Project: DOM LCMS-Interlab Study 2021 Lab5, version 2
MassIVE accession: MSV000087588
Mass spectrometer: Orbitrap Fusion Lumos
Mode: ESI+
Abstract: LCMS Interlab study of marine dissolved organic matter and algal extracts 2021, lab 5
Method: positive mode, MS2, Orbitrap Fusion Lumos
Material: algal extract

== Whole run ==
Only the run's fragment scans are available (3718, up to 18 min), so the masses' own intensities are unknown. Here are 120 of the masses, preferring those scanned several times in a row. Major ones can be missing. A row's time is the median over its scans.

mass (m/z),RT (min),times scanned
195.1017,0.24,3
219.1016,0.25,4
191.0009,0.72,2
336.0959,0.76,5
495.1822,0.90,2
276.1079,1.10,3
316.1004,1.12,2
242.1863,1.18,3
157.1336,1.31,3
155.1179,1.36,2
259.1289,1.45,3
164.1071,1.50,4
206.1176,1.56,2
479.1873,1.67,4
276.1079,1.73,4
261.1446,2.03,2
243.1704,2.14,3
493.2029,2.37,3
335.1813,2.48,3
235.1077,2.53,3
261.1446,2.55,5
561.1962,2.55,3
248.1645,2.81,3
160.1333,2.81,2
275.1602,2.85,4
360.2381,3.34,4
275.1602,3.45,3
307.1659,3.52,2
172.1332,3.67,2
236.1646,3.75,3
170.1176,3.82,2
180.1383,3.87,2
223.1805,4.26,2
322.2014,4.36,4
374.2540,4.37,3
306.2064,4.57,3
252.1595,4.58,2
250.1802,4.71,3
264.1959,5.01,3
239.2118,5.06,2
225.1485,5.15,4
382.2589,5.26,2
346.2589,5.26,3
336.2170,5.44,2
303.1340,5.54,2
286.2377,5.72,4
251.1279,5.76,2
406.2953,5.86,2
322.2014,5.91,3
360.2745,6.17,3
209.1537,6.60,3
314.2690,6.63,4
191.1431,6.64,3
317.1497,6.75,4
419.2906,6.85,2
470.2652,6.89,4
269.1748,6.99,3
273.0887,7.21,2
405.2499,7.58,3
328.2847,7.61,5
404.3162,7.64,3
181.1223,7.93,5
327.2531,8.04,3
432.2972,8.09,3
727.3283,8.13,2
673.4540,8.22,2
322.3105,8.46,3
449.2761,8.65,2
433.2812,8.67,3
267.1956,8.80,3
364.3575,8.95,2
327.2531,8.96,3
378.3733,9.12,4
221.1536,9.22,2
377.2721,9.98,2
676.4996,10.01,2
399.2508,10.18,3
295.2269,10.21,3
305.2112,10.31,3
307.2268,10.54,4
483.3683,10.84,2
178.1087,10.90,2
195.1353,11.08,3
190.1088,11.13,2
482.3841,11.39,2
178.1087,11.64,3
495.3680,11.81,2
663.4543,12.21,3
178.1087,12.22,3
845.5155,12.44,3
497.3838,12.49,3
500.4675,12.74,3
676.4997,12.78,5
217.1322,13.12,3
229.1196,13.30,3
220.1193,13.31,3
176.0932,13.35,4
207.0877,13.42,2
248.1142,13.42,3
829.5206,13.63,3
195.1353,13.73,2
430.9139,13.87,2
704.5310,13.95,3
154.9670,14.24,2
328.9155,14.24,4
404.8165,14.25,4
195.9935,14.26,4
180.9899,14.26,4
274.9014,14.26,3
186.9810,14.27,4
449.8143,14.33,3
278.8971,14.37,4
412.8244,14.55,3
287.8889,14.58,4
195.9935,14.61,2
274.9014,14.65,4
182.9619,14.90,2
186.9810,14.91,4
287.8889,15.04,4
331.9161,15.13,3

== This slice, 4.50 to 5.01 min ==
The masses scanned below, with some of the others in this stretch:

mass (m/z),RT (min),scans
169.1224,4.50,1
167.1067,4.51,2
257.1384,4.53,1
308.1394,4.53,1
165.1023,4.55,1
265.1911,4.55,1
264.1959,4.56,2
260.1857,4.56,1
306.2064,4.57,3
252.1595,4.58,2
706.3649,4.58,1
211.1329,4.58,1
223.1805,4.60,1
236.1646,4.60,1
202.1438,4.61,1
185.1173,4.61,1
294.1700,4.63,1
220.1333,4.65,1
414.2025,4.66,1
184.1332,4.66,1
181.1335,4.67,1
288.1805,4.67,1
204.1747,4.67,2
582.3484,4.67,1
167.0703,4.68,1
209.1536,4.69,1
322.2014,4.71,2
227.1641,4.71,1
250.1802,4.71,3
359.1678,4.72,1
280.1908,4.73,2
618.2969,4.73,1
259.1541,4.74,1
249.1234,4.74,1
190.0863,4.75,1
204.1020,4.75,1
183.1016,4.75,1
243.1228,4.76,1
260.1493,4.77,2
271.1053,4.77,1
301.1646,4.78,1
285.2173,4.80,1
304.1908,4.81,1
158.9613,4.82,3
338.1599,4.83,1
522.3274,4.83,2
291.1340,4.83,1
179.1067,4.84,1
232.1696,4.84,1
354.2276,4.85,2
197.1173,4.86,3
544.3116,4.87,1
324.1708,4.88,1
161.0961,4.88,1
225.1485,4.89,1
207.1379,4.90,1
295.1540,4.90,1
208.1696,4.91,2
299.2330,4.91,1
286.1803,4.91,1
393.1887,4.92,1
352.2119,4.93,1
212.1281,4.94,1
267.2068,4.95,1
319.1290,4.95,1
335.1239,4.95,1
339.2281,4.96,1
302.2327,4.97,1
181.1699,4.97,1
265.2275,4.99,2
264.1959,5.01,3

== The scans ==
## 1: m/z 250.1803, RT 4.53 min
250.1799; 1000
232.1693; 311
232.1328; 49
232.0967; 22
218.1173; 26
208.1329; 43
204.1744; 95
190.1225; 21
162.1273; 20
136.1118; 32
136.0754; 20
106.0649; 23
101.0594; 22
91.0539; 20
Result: Ion C15H24NO2+, likely [M+H]+ of C15H23NO2; structure open. (p = 0.90)

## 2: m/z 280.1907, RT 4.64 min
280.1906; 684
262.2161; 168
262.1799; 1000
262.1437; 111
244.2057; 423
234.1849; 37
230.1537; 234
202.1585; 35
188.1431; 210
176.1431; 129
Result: Assigned product ions: 262.1799 C16H24NO2+, 230.1537 C15H20NO+, 188.1431 C13H18N+, 176.1431 C12H18N+. Composition C16H26NO3+; not identified further. (p = 0.98).
Candidates for C16H25NO3 [M+H]+, with the chance of each: CC1CC(O)C23CCCN4CCCC42C(=O)CC3C1O: 0.05; CC1CC2(O)N3CCCC4C(=O)CC(C1O)C42CCC3: 0.04; sauroine, CC1CC(O)C2(O)CC(=O)C3CCCN4CCCC2C134: 0.03; something else: 0.88

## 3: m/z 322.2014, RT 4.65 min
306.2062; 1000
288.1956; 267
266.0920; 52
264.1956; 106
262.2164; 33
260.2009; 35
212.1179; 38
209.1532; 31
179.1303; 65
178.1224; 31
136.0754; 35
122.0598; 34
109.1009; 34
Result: Composition C18H28NO4+; not identified further.

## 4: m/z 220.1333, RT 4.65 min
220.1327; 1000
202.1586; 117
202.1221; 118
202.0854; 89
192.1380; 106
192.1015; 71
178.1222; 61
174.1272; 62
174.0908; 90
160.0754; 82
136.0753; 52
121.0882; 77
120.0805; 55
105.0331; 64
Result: Composition C13H18NO2+; not identified further. (p = 1.00)

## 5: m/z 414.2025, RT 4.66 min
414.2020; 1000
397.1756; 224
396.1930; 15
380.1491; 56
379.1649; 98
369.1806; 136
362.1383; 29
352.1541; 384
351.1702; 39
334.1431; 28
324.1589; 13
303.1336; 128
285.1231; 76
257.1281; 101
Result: Composition C22H28N3O5+; not identified further. (p = 0.99)

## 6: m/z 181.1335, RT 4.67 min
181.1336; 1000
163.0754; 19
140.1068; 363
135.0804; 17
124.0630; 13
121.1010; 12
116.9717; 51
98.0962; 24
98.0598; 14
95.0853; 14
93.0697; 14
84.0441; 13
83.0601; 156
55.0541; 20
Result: Fragment formulas: 140.1068 C8H14NO+, 98.0962 C6H12N+, 83.0601 C4H7N2+. Composition C10H17N2O+; not identified further. (p = 0.99)

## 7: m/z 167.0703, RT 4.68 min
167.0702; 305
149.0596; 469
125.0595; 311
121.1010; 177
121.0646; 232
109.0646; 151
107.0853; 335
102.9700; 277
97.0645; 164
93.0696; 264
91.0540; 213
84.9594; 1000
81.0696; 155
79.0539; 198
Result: Ion C9H11O3+, likely [M+H]+ of C9H10O3; structure open. (p = 0.82).
Candidates for C9H10O3 [M+H]+, with the chance of each: 3-phenyllactic acid, O=C(O)C(O)Cc1ccccc1: 0.06; 3-[5-(hydroxymethyl)furan-2-yl]-2-methylprop-2-enal, CC(C=O)=Cc1ccc(CO)o1: 0.04; something else: 0.90

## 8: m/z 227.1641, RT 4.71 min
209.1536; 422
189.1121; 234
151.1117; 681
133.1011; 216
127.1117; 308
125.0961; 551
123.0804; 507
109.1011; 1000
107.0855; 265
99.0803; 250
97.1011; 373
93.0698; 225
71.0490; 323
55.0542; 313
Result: Ion C13H23O3+, likely [M+H]+ of C13H22O3; structure open. (p = 0.83)

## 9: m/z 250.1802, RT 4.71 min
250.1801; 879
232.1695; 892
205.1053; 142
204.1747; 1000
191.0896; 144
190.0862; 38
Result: Peaks explained: 232.1695 C15H22NO+, 204.1747 C14H22N+. Ion C15H24NO2+, likely [M+H]+ of C15H23NO2; structure open. (p = 0.95).
Candidates for C15H23NO2 [M+H]+, with the chance of each: 10-pyridin-3-yldecanoic acid, O=C(O)CCCCCCCCCc1cccnc1: 0.08; 10-pyridin-2-yldecanoic acid, O=C(O)CCCCCCCCCc1ccccn1: 0.04; something else: 0.88

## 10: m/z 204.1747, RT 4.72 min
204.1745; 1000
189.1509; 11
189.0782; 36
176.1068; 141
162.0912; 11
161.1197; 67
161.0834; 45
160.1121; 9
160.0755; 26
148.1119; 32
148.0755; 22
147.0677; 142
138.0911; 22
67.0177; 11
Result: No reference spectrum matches. No formula scored well. Precursor loses C4H8 to 148.1119. By mass alone: 160.1121 C11H14N+, 148.1119 C10H14N+.

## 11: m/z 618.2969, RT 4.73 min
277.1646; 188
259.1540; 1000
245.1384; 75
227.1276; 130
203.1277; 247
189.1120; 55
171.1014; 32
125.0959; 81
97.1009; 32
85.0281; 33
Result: Fragments: 277.1646 C13H25O6+, 259.1540 C13H23O5+, 245.1384 C12H21O5+, 227.1276 C12H19O4+, 203.1277 C10H19O4+, 125.0959 C8H13O+. Ion C25H48NO16+, likely [M+NH4]+ of C25H44O16; structure open. (p = 0.99). Likely class: Glycerolipids.
Candidates for C25H44O16 [M+NH4]+, with the chance of each: COC(=O)CCCCCCCC(=O)OCC(COC1OC(CO)C(O)C(O)C1O)OC1OC(CO)C(O)C(O)C1O (in silico): 0.09; COC(=O)CCCCCCCC(=O)OCC(O)COC1OC(COC2OC(CO)C(O)C(O)C2O)C(O)C(O)C1O (in silico): 0.03; something else: 0.88

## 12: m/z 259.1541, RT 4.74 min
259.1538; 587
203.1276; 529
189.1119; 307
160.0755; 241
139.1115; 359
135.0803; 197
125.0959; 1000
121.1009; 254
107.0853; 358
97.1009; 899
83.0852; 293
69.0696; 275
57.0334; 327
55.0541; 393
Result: Composition C13H23O5+; not identified further. (p = 1.00)

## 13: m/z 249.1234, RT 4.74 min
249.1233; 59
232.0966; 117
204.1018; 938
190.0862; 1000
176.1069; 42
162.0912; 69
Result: Ion C13H17N2O3+, likely [M+H]+ of C13H16N2O3; structure open. (p = 0.93).
Candidates for C13H16N2O3 [M+H]+, with the chance of each: 2-(5-methoxy-1,3-dimethyl-2-oxoindol-3-yl)acetamide, COc1ccc2c(c1)C(C)(CC(N)=O)C(=O)N2C: 0.30; something else: 0.70

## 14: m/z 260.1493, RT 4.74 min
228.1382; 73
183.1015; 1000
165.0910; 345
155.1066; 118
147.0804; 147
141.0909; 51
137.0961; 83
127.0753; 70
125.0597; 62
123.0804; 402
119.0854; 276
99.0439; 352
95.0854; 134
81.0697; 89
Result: Assigned ions: 183.1015 C10H15O3+, 165.0910 C10H13O2+, 123.0804 C8H11O+, 99.0439 C5H7O2+. Composition C12H22NO5+; not identified further. (p = 1.00)

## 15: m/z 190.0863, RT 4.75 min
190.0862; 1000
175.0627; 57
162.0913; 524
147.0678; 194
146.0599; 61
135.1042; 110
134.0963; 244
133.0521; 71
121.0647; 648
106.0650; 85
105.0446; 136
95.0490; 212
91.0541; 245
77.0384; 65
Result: Fragments: 162.0913 C10H12NO+, 134.0963 C9H12N+, 121.0647 C8H9O+, 106.0650 C7H8N+, 95.0490 C6H7O+, 91.0541 C7H7+. Composition C11H12NO2+; not identified further. (p = 1.00)

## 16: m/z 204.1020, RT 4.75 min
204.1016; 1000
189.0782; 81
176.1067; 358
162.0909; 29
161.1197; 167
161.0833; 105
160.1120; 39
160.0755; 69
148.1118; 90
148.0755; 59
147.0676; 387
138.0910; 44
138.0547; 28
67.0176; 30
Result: Assigned product ions: 176.1067 C11H14NO+, 148.1118 C10H14N+. Composition C12H14NO2+; not identified further. (p = 0.99)

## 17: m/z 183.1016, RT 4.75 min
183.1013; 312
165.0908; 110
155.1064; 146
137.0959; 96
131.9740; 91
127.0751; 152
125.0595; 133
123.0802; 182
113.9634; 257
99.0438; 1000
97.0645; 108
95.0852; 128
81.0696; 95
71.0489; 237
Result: Assigned product ions: 155.1064 C9H15O2+, 127.0751 C7H11O2+, 125.0595 C7H9O2+, 123.0802 C8H11O+, 99.0438 C5H7O2+, 71.0489 C4H7O+. Composition C10H15O3+; not identified further. (p = 1.00)

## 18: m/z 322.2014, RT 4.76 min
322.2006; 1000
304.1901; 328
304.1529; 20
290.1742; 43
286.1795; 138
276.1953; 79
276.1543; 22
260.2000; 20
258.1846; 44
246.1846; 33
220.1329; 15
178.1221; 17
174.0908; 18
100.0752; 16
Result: Fragments: 304.1901 C18H26NO3+, 286.1795 C18H24NO2+, 276.1953 C17H26NO2+, 258.1846 C17H24NO+. Ion C18H28NO4+, likely [M+H]+ of C18H27NO4; structure open. (p = 0.92)

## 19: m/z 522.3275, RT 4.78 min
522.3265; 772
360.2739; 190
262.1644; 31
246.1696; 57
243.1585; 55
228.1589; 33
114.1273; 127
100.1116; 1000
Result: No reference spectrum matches. Ranked ion formulas (unconfirmed): C25H48NO10+ 0.89. Precursor loses C6H10O5 to 360.2739. By mass alone: 114.1273 C7H16N+, 100.1116 C6H14N+.

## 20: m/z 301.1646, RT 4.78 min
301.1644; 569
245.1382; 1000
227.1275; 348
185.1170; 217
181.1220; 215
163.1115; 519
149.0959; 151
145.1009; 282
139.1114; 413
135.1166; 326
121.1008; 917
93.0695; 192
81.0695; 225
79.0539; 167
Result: Composition C15H25O6+; not identified further. (p = 0.99)

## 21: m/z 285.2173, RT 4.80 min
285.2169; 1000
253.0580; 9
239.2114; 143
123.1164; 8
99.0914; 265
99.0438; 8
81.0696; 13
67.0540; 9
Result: Ion C15H29N2O3+, likely [M+H]+ of C15H28N2O3; structure open. (p = 0.84)

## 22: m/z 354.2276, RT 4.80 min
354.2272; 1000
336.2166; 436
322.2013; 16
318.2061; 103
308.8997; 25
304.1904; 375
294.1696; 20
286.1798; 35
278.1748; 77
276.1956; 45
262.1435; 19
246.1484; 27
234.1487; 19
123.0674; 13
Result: Fragments: 336.2166 C19H30NO4+, 318.2061 C19H28NO3+, 304.1904 C18H26NO3+. Ion C19H32NO5+, likely [M+H]+ of C19H31NO5; structure open. (p = 0.98)

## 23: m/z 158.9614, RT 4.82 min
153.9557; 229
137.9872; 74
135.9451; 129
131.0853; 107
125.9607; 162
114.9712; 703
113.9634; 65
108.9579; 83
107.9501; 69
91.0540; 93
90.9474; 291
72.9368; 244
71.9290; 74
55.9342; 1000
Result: Likely salt cluster ion. (p = 0.80)

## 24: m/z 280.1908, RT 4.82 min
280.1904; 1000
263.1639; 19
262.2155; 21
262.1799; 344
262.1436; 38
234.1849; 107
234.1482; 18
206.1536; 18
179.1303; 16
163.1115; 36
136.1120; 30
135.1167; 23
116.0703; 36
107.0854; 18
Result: Assigned product ions: 262.1799 C16H24NO2+, 234.1849 C15H24NO+, 163.1115 C11H15O+. Composition C16H26NO3+; not identified further. (p = 0.99)

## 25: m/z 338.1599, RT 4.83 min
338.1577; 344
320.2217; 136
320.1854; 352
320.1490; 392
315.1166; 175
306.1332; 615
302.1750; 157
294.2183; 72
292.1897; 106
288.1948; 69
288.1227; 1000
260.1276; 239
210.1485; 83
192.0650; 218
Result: Composition C17H24NO6+; not identified further. (p = 1.00)

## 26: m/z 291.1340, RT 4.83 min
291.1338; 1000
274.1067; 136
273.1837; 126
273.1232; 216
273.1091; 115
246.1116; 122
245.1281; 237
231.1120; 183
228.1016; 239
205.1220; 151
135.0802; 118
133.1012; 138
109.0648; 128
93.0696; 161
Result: Composition C15H19N2O4+; not identified further. (p = 0.96)

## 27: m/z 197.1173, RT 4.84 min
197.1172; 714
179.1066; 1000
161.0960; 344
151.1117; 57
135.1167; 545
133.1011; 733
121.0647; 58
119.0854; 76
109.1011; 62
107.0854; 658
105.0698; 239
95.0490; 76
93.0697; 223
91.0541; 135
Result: Putatively Loliolide (C11H16O3, [M+H]+): CC1(C)CC(O)CC2(C)OC(=O)C=C12. Class: Organoheterocyclic compounds > Benzofurans.

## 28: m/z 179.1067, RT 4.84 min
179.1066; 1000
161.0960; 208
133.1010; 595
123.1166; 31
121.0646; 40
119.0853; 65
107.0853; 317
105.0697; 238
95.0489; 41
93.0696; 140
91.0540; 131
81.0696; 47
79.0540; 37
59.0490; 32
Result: Composition C11H15O2+; not identified further. (p = 1.00)

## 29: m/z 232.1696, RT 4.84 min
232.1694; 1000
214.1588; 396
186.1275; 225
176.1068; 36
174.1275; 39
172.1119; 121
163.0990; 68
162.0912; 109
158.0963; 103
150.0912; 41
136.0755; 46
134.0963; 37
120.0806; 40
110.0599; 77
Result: Composition C15H22NO+; not identified further. (p = 1.00)

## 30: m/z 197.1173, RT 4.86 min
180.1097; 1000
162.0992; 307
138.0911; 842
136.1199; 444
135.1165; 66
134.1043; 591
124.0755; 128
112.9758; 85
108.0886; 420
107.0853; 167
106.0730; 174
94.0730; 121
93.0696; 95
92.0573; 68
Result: Tentative composition C11H17O3+. Another ion of the same compound would help confirm this. Some main peaks are unassigned, so the spectrum may be mixed.

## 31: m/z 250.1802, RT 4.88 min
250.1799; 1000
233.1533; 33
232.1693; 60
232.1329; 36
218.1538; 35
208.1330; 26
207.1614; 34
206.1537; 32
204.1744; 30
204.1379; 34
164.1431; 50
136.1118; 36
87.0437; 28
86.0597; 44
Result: Composition C15H24NO2+; not identified further. (p = 0.98)

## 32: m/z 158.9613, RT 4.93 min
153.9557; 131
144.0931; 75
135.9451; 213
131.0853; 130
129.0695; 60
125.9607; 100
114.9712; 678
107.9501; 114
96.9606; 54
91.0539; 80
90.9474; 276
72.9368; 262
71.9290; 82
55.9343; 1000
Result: Likely salt cluster ion. (p = 0.80)

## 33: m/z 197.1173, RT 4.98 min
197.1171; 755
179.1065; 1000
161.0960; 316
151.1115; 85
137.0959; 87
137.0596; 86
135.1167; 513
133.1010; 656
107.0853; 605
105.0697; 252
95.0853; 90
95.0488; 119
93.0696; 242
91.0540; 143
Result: Putatively Loliolide (C11H16O3, [M+H]+): CC1(C)CC(O)CC2(C)OC(=O)C=C12

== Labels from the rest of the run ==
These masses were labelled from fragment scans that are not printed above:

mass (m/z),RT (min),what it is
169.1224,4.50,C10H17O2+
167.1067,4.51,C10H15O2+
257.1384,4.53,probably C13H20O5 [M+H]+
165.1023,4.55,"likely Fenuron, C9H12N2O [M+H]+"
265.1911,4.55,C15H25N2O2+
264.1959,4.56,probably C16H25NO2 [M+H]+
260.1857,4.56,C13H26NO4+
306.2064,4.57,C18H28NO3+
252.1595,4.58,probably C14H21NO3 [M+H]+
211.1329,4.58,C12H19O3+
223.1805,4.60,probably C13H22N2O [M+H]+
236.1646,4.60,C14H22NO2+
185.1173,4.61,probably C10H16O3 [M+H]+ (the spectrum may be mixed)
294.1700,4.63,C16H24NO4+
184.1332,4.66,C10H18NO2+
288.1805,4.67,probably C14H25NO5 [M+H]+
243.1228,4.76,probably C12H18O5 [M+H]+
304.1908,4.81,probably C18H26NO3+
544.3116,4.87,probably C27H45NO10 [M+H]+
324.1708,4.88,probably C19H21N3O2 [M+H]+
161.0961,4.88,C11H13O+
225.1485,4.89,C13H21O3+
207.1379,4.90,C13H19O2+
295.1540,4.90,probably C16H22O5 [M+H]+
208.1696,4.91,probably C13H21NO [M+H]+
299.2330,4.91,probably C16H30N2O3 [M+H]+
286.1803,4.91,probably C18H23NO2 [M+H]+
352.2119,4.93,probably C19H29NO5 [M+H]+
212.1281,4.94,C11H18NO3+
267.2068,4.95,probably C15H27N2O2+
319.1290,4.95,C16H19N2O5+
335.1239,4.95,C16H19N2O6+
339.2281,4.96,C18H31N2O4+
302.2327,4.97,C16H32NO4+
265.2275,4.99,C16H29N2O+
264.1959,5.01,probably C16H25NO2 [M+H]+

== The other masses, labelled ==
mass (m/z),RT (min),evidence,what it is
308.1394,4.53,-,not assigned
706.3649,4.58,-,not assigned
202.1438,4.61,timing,probably [M+NH4]+ of the molecule that gives 185.1173 (C10H16O3)
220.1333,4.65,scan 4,C13H18NO2+
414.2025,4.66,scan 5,C22H28N3O5+
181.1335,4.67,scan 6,C10H17N2O+
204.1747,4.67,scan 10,not assigned
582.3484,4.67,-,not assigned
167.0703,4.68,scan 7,probably C9H10O3 [M+H]+
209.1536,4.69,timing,probably [M+H-H2O]+ of the molecule that gives 227.1641 (C13H22O3)
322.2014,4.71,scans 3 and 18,probably C18H27NO4 [M+H]+
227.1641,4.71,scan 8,probably C13H22O3 [M+H]+
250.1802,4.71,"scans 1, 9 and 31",probably C15H23NO2 [M+H]+
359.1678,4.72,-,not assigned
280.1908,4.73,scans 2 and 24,C16H26NO3+
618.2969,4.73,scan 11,probably C25H44O16 [M+NH4]+
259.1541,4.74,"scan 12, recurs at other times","C13H23O5+ (perhaps background, or a peak's tail)"
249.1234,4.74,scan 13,probably C13H16N2O3 [M+H]+
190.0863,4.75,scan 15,C11H12NO2+
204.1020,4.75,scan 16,C12H14NO2+
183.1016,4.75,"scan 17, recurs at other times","C10H15O3+ (perhaps background, or a peak's tail)"
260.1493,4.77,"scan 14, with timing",probably [M+NH4]+ of the molecule that gives 243.1228 (C12H18O5)
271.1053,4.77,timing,probably [M+Na]+ of the molecule that gives 249.1234 (C13H16N2O3)
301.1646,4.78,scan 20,C15H25O6+
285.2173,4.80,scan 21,probably C15H28N2O3 [M+H]+
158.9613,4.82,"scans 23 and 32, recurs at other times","probably a salt cluster ion (perhaps background, or a peak's tail)"
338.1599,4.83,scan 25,C17H24NO6+
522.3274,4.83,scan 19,not assigned
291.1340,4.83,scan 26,C15H19N2O4+
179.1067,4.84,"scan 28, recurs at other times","C11H15O2+ (perhaps background, or a peak's tail)"
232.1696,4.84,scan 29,C15H22NO+
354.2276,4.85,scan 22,probably C19H31NO5 [M+H]+
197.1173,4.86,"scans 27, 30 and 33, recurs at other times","putatively Loliolide, C11H16O3 [M+H]+ (perhaps background, or a peak's tail)"
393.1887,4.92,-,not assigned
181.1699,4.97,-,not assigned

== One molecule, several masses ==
- At 4.61 min, 2 masses probably come from one molecule, C10H16O3: 185.1173 [M+H]+ and 202.1438 [M+NH4]+.
- At 4.71 min, 2 masses probably come from one molecule, C13H22O3: 227.1641 [M+H]+ and 209.1536 [M+H-H2O]+.
- At 4.74 min, 2 masses probably come from one molecule, C13H16N2O3: 249.1234 [M+H]+ and 271.1053 [M+Na]+.
- At 4.76 min, 2 masses probably come from one molecule, C12H18O5: 243.1228 [M+H]+ and 260.1493 [M+NH4]+.